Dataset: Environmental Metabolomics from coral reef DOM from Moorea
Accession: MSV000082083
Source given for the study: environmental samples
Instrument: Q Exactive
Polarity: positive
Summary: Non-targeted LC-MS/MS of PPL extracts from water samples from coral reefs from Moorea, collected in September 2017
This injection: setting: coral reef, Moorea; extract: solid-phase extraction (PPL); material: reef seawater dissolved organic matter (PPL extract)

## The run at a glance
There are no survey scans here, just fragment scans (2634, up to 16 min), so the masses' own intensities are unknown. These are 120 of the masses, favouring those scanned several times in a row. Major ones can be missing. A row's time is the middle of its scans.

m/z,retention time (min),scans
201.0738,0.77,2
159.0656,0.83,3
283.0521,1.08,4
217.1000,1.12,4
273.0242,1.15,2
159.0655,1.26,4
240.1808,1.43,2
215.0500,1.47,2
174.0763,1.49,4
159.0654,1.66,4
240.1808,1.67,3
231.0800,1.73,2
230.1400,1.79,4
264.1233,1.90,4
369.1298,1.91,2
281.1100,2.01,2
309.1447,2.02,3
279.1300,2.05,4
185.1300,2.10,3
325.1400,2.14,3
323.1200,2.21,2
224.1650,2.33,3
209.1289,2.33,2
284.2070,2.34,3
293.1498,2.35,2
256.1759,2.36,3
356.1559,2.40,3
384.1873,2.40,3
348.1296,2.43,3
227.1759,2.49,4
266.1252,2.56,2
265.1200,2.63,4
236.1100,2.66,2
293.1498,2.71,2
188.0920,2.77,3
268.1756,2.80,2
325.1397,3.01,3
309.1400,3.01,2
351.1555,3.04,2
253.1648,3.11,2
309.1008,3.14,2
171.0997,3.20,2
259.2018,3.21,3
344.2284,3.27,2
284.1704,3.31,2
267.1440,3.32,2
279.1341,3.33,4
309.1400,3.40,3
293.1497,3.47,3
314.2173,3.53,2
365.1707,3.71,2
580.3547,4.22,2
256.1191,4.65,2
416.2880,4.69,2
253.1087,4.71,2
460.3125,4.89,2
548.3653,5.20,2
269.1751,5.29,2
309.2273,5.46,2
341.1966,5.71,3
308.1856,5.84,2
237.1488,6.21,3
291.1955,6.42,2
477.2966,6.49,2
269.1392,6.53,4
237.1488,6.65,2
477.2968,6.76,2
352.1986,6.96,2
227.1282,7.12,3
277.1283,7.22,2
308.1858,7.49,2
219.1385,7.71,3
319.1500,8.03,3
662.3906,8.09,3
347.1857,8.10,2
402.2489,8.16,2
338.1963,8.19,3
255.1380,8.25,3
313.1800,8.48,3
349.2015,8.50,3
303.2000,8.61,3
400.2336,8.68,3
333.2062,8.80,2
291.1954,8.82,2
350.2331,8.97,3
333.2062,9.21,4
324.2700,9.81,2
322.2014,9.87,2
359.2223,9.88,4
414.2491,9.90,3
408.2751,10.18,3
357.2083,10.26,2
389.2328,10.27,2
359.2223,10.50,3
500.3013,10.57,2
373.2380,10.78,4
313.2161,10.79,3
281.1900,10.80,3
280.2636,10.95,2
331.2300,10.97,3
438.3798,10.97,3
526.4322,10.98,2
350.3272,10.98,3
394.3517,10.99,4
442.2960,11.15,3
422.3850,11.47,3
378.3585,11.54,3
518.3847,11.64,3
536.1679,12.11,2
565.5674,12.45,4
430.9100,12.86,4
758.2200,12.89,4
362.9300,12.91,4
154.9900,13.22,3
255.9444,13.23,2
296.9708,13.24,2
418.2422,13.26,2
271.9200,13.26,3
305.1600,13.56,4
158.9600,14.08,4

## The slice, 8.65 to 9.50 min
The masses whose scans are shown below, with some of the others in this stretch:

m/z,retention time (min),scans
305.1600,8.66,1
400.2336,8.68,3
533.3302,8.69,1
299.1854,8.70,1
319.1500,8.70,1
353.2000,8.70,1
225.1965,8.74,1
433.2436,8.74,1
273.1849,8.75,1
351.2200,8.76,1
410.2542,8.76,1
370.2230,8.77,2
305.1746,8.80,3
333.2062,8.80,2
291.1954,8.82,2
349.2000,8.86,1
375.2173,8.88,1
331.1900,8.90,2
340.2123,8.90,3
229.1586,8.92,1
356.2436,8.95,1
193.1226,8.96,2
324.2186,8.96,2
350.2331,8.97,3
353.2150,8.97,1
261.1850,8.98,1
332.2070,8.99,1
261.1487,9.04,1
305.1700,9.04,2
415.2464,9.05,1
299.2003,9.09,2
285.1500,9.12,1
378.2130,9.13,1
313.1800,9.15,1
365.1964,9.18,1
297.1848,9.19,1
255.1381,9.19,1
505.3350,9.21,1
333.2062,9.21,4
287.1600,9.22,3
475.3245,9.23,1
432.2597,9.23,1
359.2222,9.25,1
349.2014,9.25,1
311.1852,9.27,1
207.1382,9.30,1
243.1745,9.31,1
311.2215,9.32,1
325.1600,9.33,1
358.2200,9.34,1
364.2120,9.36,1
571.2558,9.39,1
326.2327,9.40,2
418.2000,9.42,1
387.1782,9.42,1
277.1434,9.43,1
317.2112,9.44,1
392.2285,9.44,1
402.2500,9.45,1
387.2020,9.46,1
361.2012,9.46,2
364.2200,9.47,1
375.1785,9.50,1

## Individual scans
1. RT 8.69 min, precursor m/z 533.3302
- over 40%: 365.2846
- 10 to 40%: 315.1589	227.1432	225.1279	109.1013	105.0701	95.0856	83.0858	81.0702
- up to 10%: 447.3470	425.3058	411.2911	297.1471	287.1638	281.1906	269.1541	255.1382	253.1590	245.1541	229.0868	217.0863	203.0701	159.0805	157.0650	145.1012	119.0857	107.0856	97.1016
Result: By mass alone: 119.0857 C9H11+, 109.1013 C8H13+, 107.0856 C8H11+, 105.0701 C8H9+, 97.1016 C7H13+, 95.0856 C7H11+, 83.0858 C6H11+, 81.0702 C6H9+. Candidate ion formulas, none certain: C31H49O5S+, score 0.47. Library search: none.

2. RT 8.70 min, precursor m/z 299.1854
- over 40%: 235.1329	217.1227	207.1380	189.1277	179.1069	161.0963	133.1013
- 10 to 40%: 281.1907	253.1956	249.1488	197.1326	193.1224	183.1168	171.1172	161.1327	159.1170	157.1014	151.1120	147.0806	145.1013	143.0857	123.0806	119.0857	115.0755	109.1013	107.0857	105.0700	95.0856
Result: C16H27O5+; most likely C16H26O5 as [M+H]+. No structure assigned. (p = 0.85).
Annotated peaks:
  m/z 249.1488 C15H21O3+
  m/z 235.1329 C14H19O3+
  m/z 217.1227 C14H17O2+
  m/z 207.1380 C13H19O2+ (loss of C3H8O3)
  m/z 197.1326 C15H17+
  m/z 193.1224 C12H17O2+
  m/z 189.1277 C13H17O+
  m/z 183.1168 C14H15+
  m/z 179.1069 C11H15O2+
  m/z 171.1172 C13H15+
  m/z 161.1327 C12H17+
  m/z 161.0963 C11H13O+
  m/z 159.1170 C12H15+
  m/z 157.1014 C12H13+
  m/z 151.1120 C10H15O+
  m/z 147.0806 C10H11O+
  m/z 143.0857 C11H11+
  m/z 133.1013 C10H13+
  m/z 123.0806 C8H11O+
  m/z 119.0857 C9H11+
  m/z 115.0755 C6H11O2+
  m/z 109.1013 C8H13+
  m/z 107.0857 C8H11+
  m/z 105.0700 C8H9+
  m/z 95.0856 C7H11+

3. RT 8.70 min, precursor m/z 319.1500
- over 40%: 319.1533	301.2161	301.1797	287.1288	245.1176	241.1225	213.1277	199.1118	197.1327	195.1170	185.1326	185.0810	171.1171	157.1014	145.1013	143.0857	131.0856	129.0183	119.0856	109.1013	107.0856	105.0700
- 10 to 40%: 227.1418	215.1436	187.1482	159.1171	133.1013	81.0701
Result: Probably not a sample metabolite as such: calcium adduct ion, CaC13H29NO3S+. (p = 0.64)

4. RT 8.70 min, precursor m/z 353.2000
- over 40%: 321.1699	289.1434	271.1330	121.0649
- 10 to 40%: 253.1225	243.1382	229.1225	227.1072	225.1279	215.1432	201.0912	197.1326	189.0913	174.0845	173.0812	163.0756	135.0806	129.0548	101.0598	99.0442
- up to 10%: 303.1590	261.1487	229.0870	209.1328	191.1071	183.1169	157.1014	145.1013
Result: Probably not a sample metabolite as such: calcium adduct ion, CaC18H33O4+. (p = 0.54)

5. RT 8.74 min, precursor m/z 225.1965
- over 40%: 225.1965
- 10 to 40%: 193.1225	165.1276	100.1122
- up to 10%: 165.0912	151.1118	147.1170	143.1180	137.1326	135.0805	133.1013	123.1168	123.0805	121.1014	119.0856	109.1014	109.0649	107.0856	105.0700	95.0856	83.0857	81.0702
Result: Likely Dicyclohexylurea, O=C(NC1CCCCC1)NC1CCCCC1 or a close isomer (C13H24N2O, [M+H]+). (p = 0.83).
Ranked candidates for C13H24N2O [M+H]+:
  Dicyclohexylurea, O=C(NC1CCCCC1)NC1CCCCC1: 0.35
  none of these: 0.65
Annotated peaks:
  m/z 225.1965 C13H25N2O+ (precursor)
  m/z 165.1276 C11H17O+ (loss of C2H8N2)
  m/z 147.1170 C11H15+
  m/z 143.1180 C7H15N2O+ (loss of C6H10)
  m/z 137.1326 C10H17+ (loss of C3H8N2O)
  m/z 133.1013 C10H13+
  m/z 123.1168 C9H15+
  m/z 123.0805 C8H11O+
  m/z 109.1014 C8H13+
  m/z 107.0856 C8H11+
  m/z 100.1122 C6H14N+
  m/z 95.0856 C7H11+
  m/z 83.0857 C6H11+

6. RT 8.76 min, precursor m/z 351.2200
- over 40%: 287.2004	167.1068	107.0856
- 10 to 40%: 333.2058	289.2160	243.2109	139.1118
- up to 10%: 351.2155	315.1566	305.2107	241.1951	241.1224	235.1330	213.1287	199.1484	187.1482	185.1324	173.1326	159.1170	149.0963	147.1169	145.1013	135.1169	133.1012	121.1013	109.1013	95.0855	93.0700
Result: Tentative composition C20H31O5+. (p = 0.79).
Annotated peaks:
  m/z 351.2155 C20H31O5+ (precursor)
  m/z 333.2058 C20H29O4+ (loss of H2O)
  m/z 305.2107 C19H29O3+ (loss of CH2O2)
  m/z 289.2160 C19H29O2+ (loss of CH2O3)
  m/z 287.2004 C19H27O2+ (loss of CH2O2 + H2O)
  m/z 243.2109 C18H27+
  m/z 241.1951 C18H25+
  m/z 235.1330 C14H19O3+
  m/z 199.1484 C15H19+
  m/z 187.1482 C14H19+
  m/z 185.1324 C14H17+
  m/z 167.1068 C10H15O2+
  m/z 159.1170 C12H15+
  m/z 149.0963 C10H13O+
  m/z 147.1169 C11H15+
  m/z 139.1118 C9H15O+
  m/z 135.1169 C10H15+
  m/z 121.1013 C9H13+
  m/z 109.1013 C8H13+
  m/z 107.0856 C8H11+
  m/z 95.0855 C7H11+
  m/z 93.0700 C7H9+

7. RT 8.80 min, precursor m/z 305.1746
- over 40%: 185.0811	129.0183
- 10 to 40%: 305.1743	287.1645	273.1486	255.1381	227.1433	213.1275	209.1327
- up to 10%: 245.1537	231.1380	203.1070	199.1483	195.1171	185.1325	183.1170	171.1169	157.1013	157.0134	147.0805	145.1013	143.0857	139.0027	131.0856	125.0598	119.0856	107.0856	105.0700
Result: Tentative composition C18H25O4+. This scan alone may not settle the call. (p = 0.75).
Annotated peaks:
  m/z 305.1743 C18H25O4+ (precursor)
  m/z 287.1645 C18H23O3+ (loss of H2O)
  m/z 273.1486 C17H21O3+ (loss of CH4O)
  m/z 255.1381 C17H19O2+
  m/z 245.1537 C16H21O2+ (loss of C2H4O2)
  m/z 231.1380 C15H19O2+ (loss of C3H6O2)
  m/z 227.1433 C16H19O+ (loss of C2H6O3)
  m/z 213.1275 C15H17O+ (loss of C3H8O3)
  m/z 209.1327 C16H17+
  m/z 203.1070 C13H15O2+
  m/z 199.1483 C15H19+
  m/z 195.1171 C15H15+
  m/z 185.1325 C14H17+
  m/z 185.0811 C9H13O4+
  m/z 183.1170 C14H15+
  m/z 171.1169 C13H15+
  m/z 157.1013 C12H13+
  m/z 147.0805 C10H11O+
  m/z 143.0857 C11H11+
  m/z 129.0183 C5H5O4+
  m/z 125.0598 C7H9O2+
  m/z 119.0856 C9H11+
  m/z 107.0856 C8H11+
  m/z 105.0700 C8H9+

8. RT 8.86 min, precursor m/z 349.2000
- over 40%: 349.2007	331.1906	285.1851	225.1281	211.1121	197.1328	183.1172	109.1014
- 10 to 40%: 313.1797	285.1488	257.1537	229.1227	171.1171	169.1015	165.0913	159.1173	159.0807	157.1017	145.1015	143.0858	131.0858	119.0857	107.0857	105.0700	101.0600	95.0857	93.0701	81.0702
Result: Tentative composition C20H29O5+. (p = 0.84).
Annotated peaks:
  m/z 349.2007 C20H29O5+ (precursor)
  m/z 331.1906 C20H27O4+ (loss of H2O)
  m/z 313.1797 C20H25O3+ (loss of 2 H2O)
  m/z 285.1851 C19H25O2+ (loss of CH2O2 + H2O)
  m/z 285.1488 C18H21O3+
  m/z 257.1537 C17H21O2+ (loss of C3H8O3)
  m/z 229.1227 C15H17O2+
  m/z 197.1328 C15H17+
  m/z 183.1172 C14H15+
  m/z 171.1171 C13H15+
  m/z 169.1015 C13H13+
  m/z 165.0913 C10H13O2+
  m/z 159.1173 C12H15+
  m/z 159.0807 C11H11O+
  m/z 157.1017 C12H13+
  m/z 143.0858 C11H11+
  m/z 119.0857 C9H11+
  m/z 109.1014 C8H13+
  m/z 107.0857 C8H11+
  m/z 105.0700 C8H9+
  m/z 101.0600 C5H9O2+
  m/z 95.0857 C7H11+
  m/z 93.0701 C7H9+
  m/z 81.0702 C6H9+

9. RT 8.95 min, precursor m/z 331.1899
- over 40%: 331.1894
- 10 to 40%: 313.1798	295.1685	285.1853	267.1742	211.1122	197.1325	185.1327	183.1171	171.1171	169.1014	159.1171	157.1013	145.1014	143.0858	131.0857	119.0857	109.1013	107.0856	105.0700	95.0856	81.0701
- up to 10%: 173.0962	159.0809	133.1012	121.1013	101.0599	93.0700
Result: Ion formula C20H27O4+; adduct and structure open. This scan alone may not settle the call. (p = 0.97).
Annotated peaks:
  m/z 331.1894 C20H27O4+ (precursor)
  m/z 313.1798 C20H25O3+ (loss of H2O)
  m/z 285.1853 C19H25O2+ (loss of CH2O2)
  m/z 267.1742 C19H23O+ (loss of CH2O2 + H2O)
  m/z 211.1122 C15H15O+
  m/z 197.1325 C15H17+
  m/z 185.1327 C14H17+
  m/z 183.1171 C14H15+
  m/z 173.0962 C12H13O+
  m/z 171.1171 C13H15+
  m/z 169.1014 C13H13+
  m/z 159.1171 C12H15+
  m/z 159.0809 C11H11O+
  m/z 157.1013 C12H13+
  m/z 143.0858 C11H11+
  m/z 133.1012 C10H13+
  m/z 121.1013 C9H13+
  m/z 119.0857 C9H11+
  m/z 109.1013 C8H13+
  m/z 107.0856 C8H11+
  m/z 105.0700 C8H9+
  m/z 101.0599 C5H9O2+
  m/z 95.0856 C7H11+
  m/z 93.0700 C7H9+
  m/z 81.0701 C6H9+

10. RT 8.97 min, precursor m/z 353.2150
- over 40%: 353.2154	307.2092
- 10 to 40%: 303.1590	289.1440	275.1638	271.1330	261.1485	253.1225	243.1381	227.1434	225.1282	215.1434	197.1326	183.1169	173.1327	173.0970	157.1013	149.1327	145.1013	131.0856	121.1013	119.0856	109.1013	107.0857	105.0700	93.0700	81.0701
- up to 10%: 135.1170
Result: C20H33O3S+; most likely C20H32O3S as [M+H]+. No structure assigned. This scan alone may not settle the call. (p = 0.82).
Annotated peaks:
  m/z 353.2154 C20H33O3S+ (precursor)
  m/z 307.2092 C19H31OS+ (loss of CH2O2)
  m/z 275.1638 C17H23O3+
  m/z 261.1485 C16H21O3+
  m/z 215.1434 C15H19O+
  m/z 183.1169 C14H15+
  m/z 173.1327 C13H17+
  m/z 173.0970 C12H13O+
  m/z 157.1013 C12H13+
  m/z 149.1327 C11H17+
  m/z 135.1170 C10H15+
  m/z 121.1013 C9H13+
  m/z 119.0856 C9H11+
  m/z 109.1013 C8H13+
  m/z 107.0857 C8H11+
  m/z 105.0700 C8H9+
  m/z 93.0700 C7H9+
  m/z 81.0701 C6H9+

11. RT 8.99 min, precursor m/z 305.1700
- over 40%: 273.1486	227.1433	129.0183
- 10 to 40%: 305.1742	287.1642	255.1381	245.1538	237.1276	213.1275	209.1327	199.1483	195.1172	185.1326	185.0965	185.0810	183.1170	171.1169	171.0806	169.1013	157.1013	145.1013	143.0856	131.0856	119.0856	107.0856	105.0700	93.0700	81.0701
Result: By mass alone: 171.1169 C13H15+, 169.1013 C13H13+, 157.1013 C12H13+, 143.0856 C11H11+, 129.0183 C5H5O4+, 119.0856 C9H11+, 107.0856 C8H11+, 105.0700 C8H9+, 93.0700 C7H9+, 81.0701 C6H9+. No formula scored well. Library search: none.

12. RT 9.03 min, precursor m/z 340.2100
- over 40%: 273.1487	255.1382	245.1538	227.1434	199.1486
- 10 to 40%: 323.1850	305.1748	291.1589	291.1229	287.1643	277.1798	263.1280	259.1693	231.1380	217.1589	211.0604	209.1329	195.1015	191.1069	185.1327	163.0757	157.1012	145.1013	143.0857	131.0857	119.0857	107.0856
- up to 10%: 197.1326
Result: By mass alone: 157.1012 C12H13+, 143.0857 C11H11+, 119.0857 C9H11+, 107.0856 C8H11+. No formula scored well. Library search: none.

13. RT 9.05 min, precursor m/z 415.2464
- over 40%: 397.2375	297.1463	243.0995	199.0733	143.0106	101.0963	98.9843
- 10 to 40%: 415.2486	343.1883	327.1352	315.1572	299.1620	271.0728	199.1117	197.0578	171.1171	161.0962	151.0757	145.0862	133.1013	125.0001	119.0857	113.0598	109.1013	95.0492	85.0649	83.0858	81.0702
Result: [M+H]+ of C18H39O8P; best candidate, uncertain: bis(2-butoxyethyl) 2-(3-hydroxybutoxy)ethyl phosphate, CCCCOCCOP(=O)(OCCOCCCC)OCCOCCC(C)O. (p = 0.56).
Ranked candidates for C18H39O8P [M+H]+:
  bis(2-butoxyethyl) 2-(3-hydroxybutoxy)ethyl phosphate, CCCCOCCOP(=O)(OCCOCCCC)OCCOCCC(C)O: 0.56
  bis(2-butoxyethyl) 2-(4-hydroxybutoxy)ethyl phosphate, CCCCOCCOP(=O)(OCCOCCCC)OCCOCCCCO: 0.10
  bis(2-butoxyethyl) 2-(1-hydroxybutoxy)ethyl phosphate, CCCCOCCOP(=O)(OCCOCCCC)OCCOC(O)CCC: 0.05
  bis(2-butoxyethyl) 2-(2-hydroxybutoxy)ethyl phosphate, CCCCOCCOP(=O)(OCCOCCCC)OCCOCC(O)CC (in silico): 0.04
  none of these: 0.25
Annotated peaks:
  m/z 415.2486 C18H40O8P+ (precursor)
  m/z 343.1883 C14H32O7P+ (loss of C4H8O)
  m/z 315.1572 C12H28O7P+
  m/z 299.1620 C12H28O6P+
  m/z 297.1463 C12H26O6P+
  m/z 243.0995 C8H20O6P+
  m/z 199.1117 C14H15O+
  m/z 199.0733 C6H16O5P+
  m/z 197.0578 C6H14O5P+
  m/z 171.1171 C13H15+
  m/z 161.0962 C11H13O+
  m/z 151.0757 C9H11O2+
  m/z 143.0106 C2H8O5P+
  m/z 133.1013 C10H13+
  m/z 125.0001 C2H6O4P+
  m/z 119.0857 C9H11+
  m/z 113.0598 C6H9O2+
  m/z 109.1013 C8H13+
  m/z 101.0963 C6H13O+
  m/z 98.9843 H4O4P+
  m/z 95.0492 C6H7O+
  m/z 85.0649 C5H9O+
  m/z 83.0858 C6H11+
  m/z 81.0702 C6H9+

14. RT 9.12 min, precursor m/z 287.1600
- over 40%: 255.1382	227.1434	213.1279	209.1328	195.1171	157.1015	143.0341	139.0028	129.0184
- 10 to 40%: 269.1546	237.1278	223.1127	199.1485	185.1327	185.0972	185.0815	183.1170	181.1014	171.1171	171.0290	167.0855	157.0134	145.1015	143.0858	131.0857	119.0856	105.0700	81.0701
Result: By mass alone: 171.0290 C7H7O5+, 157.0134 C6H5O5+, 143.0341 C6H7O4+, 129.0184 C5H5O4+, 119.0856 C9H11+, 105.0700 C8H9+, 81.0701 C6H9+. No formula scored well. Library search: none.

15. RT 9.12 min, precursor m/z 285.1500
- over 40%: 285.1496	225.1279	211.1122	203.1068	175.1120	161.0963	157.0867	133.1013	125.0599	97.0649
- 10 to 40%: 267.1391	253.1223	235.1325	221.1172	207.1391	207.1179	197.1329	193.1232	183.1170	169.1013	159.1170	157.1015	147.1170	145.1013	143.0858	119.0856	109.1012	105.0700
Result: Tentative composition C18H21O3+. Another ion of the same compound would help confirm this. (p = 0.90).
Annotated peaks:
  m/z 285.1496 C18H21O3+ (precursor)
  m/z 267.1391 C18H19O2+ (loss of H2O)
  m/z 253.1223 C17H17O2+ (loss of CH4O)
  m/z 235.1325 C14H19O3+ (loss of C4H2)
  m/z 225.1279 C16H17O+ (loss of C2H4O2)
  m/z 221.1172 C13H17O3+ (loss of C5H4)
  m/z 211.1122 C15H15O+ (loss of C3H6O2)
  m/z 207.1179 C16H15+ (loss of C2H6O3)
  m/z 203.1068 C13H15O2+ (loss of C5H6O)
  m/z 197.1329 C15H17+ (loss of C3H4O3)
  m/z 193.1232 C12H17O2+ (loss of C6H4O)
  m/z 183.1170 C14H15+
  m/z 175.1120 C12H15O+
  m/z 169.1013 C13H13+
  m/z 161.0963 C11H13O+
  m/z 159.1170 C12H15+
  m/z 157.1015 C12H13+
  m/z 157.0867 C8H13O3+
  m/z 147.1170 C11H15+
  m/z 143.0858 C11H11+
  m/z 133.1013 C10H13+
  m/z 125.0599 C7H9O2+
  m/z 119.0856 C9H11+
  m/z 109.1012 C8H13+
  m/z 105.0700 C8H9+
  m/z 97.0649 C6H9O+

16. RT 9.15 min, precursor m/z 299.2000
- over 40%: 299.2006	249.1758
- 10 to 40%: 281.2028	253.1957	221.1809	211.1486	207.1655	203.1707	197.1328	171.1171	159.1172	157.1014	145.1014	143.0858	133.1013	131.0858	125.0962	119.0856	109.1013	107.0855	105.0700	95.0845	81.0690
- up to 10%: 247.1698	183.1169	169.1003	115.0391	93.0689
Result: Neutral losses: CH2O2 to 253.1957. By mass alone: 171.1171 C13H15+, 159.1172 C12H15+, 157.1014 C12H13+, 143.0858 C11H11+, 133.1013 C10H13+, 125.0962 C8H13O+, 119.0856 C9H11+, 109.1013 C8H13+, 107.0855 C8H11+, 105.0700 C8H9+. No formula scored well. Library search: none.

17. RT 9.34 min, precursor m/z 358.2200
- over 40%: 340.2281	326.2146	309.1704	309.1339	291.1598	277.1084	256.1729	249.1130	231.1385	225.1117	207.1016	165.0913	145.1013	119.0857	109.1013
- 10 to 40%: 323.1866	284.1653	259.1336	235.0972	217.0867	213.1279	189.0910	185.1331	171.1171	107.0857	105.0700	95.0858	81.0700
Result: By mass alone: 171.1171 C13H15+, 119.0857 C9H11+, 109.1013 C8H13+, 107.0857 C8H11+, 105.0700 C8H9+, 95.0858 C7H11+, 81.0700 C6H9+. No formula scored well. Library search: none.

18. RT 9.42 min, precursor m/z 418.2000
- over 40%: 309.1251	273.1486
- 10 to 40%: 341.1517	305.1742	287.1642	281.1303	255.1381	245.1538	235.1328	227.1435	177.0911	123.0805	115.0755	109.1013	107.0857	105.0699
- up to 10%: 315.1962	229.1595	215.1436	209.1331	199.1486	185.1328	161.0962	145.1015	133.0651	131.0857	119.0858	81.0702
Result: Tentative composition C21H33KNO5+. Another ion of the same compound would help confirm this. (p = 0.82).
Annotated peaks:
  m/z 341.1517 C19H26KO3+ (loss of C2H7NO2)
  m/z 315.1962 C20H27O3+
  m/z 309.1251 C18H22KO2+
  m/z 305.1742 C18H25O4+
  m/z 287.1642 C18H23O3+
  m/z 281.1303 C17H22KO+
  m/z 273.1486 C17H21O3+
  m/z 255.1381 C15H22KN+•
  m/z 245.1538 C16H21O2+
  m/z 235.1328 C14H19O3+
  m/z 229.1595 C16H21O+
  m/z 227.1435 C16H19O+
  m/z 215.1436 C15H19O+
  m/z 209.1331 C16H17+
  m/z 199.1486 C15H19+
  m/z 185.1328 C14H17+
  m/z 177.0911 C11H13O2+
  m/z 161.0962 C11H13O+
  m/z 133.0651 C9H9O+
  m/z 123.0805 C8H11O+
  m/z 119.0858 C9H11+
  m/z 115.0755 C6H11O2+
  m/z 109.1013 C8H13+
  m/z 107.0857 C8H11+
  m/z 105.0699 C8H9+
  m/z 81.0702 C6H9+

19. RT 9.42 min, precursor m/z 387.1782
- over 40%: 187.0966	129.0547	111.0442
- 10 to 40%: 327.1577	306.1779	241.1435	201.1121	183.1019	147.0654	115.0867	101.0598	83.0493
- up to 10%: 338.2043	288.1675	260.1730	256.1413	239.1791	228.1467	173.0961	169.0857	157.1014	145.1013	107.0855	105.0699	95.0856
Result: Neutral losses: C2H4O2 to 327.1577. By mass alone: 147.0654 C6H11O4+, 129.0547 C6H9O3+, 115.0867 C5H11N2O+, 111.0442 C6H7O2+, 101.0598 C5H9O2+, 83.0493 C5H7O+. Candidate ion formulas, none certain: C18H23N6O4+, score 0.15. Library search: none.

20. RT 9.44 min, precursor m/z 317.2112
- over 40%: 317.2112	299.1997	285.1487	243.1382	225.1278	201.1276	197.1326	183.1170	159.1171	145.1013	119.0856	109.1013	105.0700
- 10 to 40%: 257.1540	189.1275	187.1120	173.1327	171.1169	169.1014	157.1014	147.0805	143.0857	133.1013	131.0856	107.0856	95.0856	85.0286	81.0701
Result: Ion formula C20H29O3+; adduct and structure open. (p = 1.00).
Annotated peaks:
  m/z 317.2112 C20H29O3+ (precursor)
  m/z 257.1540 C17H21O2+ (loss of C3H8O)
  m/z 243.1382 C16H19O2+ (loss of C4H10O)
  m/z 201.1276 C14H17O+
  m/z 197.1326 C15H17+
  m/z 189.1275 C13H17O+
  m/z 187.1120 C13H15O+
  m/z 183.1170 C14H15+
  m/z 173.1327 C13H17+
  m/z 171.1169 C13H15+
  m/z 169.1014 C13H13+
  m/z 159.1171 C12H15+
  m/z 157.1014 C12H13+
  m/z 147.0805 C10H11O+
  m/z 143.0857 C11H11+
  m/z 133.1013 C10H13+
  m/z 119.0856 C9H11+
  m/z 109.1013 C8H13+
  m/z 107.0856 C8H11+
  m/z 105.0700 C8H9+
  m/z 95.0856 C7H11+
  m/z 85.0286 C4H5O2+
  m/z 81.0701 C6H9+

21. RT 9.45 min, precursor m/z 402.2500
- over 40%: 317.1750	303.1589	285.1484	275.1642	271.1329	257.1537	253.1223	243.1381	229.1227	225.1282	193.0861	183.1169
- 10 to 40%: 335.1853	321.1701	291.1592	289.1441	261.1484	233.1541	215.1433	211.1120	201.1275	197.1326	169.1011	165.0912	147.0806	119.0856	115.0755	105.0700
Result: C20H36NO7+; most likely C20H32O7 as [M+NH4]+. No structure assigned. (p = 0.92).
Annotated peaks:
  m/z 335.1853 C19H27O5+
  m/z 321.1701 C18H25O5+
  m/z 317.1750 C19H25O4+
  m/z 303.1589 C18H23O4+
  m/z 291.1592 C17H23O4+
  m/z 289.1441 C17H21O4+
  m/z 285.1484 C18H21O3+
  m/z 275.1642 C17H23O3+
  m/z 271.1329 C17H19O3+
  m/z 257.1537 C17H21O2+
  m/z 215.1433 C15H19O+
  m/z 211.1120 C15H15O+
  m/z 201.1275 C14H17O+
  m/z 197.1326 C15H17+
  m/z 193.0861 C11H13O3+
  m/z 183.1169 C14H15+
  m/z 169.1011 C13H13+
  m/z 165.0912 C10H13O2+
  m/z 147.0806 C10H11O+
  m/z 119.0856 C9H11+
  m/z 115.0755 C6H11O2+
  m/z 105.0700 C8H9+

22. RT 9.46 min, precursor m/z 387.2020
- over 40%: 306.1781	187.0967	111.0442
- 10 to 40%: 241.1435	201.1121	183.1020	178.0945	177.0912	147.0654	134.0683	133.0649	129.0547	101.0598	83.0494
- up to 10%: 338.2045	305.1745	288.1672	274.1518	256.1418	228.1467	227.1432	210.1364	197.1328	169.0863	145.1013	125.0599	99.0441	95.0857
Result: C19H31O8+; most likely C19H30O8 as [M+H]+. No structure assigned. (p = 0.82).
Annotated peaks:
  m/z 305.1745 C18H25O4+
  m/z 241.1435 C13H21O4+
  m/z 227.1432 C16H19O+
  m/z 201.1121 C10H17O4+
  m/z 197.1328 C15H17+
  m/z 187.0967 C9H15O4+
  m/z 183.1020 C10H15O3+
  m/z 177.0912 C11H13O2+
  m/z 169.0863 C9H13O3+
  m/z 147.0654 C6H11O4+
  m/z 133.0649 C9H9O+
  m/z 129.0547 C6H9O3+
  m/z 125.0599 C7H9O2+
  m/z 111.0442 C6H7O2+
  m/z 101.0598 C5H9O2+
  m/z 99.0441 C5H7O2+
  m/z 95.0857 C7H11+
  m/z 83.0494 C5H7O+

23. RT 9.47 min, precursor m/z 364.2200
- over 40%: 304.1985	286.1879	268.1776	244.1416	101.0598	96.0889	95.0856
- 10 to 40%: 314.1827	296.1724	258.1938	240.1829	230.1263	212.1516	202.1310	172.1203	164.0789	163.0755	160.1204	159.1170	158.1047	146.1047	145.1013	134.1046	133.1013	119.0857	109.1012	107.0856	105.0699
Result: Tentative composition C21H31O5+. The selected precursor is its M+1 isotope peak.

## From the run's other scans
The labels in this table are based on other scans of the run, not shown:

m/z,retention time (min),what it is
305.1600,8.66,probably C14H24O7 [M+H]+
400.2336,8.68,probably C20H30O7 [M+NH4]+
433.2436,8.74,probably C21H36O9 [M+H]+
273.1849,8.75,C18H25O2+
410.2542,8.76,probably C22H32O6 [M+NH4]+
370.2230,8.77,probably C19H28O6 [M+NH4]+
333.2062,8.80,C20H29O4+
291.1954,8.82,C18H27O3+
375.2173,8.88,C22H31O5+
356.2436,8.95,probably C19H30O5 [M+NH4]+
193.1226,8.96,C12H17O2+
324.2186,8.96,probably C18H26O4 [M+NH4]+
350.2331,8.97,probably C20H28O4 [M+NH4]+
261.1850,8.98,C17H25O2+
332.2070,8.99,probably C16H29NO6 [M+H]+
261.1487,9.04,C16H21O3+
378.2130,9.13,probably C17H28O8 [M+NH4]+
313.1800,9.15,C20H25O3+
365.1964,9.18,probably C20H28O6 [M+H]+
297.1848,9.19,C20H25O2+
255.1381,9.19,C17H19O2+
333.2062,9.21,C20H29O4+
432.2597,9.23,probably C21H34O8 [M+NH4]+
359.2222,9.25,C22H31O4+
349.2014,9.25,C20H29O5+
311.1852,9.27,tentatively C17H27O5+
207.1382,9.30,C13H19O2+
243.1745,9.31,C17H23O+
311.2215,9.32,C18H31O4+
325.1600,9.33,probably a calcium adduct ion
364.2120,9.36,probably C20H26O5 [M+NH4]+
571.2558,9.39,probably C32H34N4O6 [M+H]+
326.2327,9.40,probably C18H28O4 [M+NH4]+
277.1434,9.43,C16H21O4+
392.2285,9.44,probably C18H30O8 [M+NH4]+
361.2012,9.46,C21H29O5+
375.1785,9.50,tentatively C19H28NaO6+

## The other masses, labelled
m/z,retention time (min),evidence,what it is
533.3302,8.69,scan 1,unknown
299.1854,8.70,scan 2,probably C16H26O5 [M+H]+
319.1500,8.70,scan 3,probably a calcium adduct ion
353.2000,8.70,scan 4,probably a calcium adduct ion
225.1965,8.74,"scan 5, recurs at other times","likely Dicyclohexylurea or an isomer, C13H24N2O [M+H]+, usually a lab contaminant (perhaps background, or a peak's tail)"
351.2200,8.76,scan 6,tentatively C20H31O5+
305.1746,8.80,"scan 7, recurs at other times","tentatively C18H25O4+ (perhaps background, or a peak's tail)"
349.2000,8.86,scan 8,tentatively C20H29O5+
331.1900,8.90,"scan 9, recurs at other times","probably C20H27O4+ (perhaps background, or a peak's tail)"
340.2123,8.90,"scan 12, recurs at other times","unknown (perhaps background, or a peak's tail)"
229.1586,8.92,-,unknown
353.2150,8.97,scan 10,probably C20H32O3S [M+H]+
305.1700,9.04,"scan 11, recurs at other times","unknown (perhaps background, or a peak's tail)"
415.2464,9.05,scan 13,"tentatively bis(2-butoxyethyl) 2-(3-hydroxybutoxy)ethyl phosphate, C18H39O8P [M+H]+, usually a lab contaminant"
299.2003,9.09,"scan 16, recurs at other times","unknown (perhaps background, or a peak's tail)"
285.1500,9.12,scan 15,tentatively C18H21O3+
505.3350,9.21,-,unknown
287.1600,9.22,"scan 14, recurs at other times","unknown (perhaps background, or a peak's tail)"
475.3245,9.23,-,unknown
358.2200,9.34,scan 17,unknown
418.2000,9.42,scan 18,tentatively C21H33KNO5+
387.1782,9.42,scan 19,unknown
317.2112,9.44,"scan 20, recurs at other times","C20H29O3+ (perhaps background, or a peak's tail)"
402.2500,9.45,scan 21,probably C20H32O7 [M+NH4]+
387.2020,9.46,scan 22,probably C19H30O8 [M+H]+
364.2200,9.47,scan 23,perhaps an isotope peak of C21H31O5+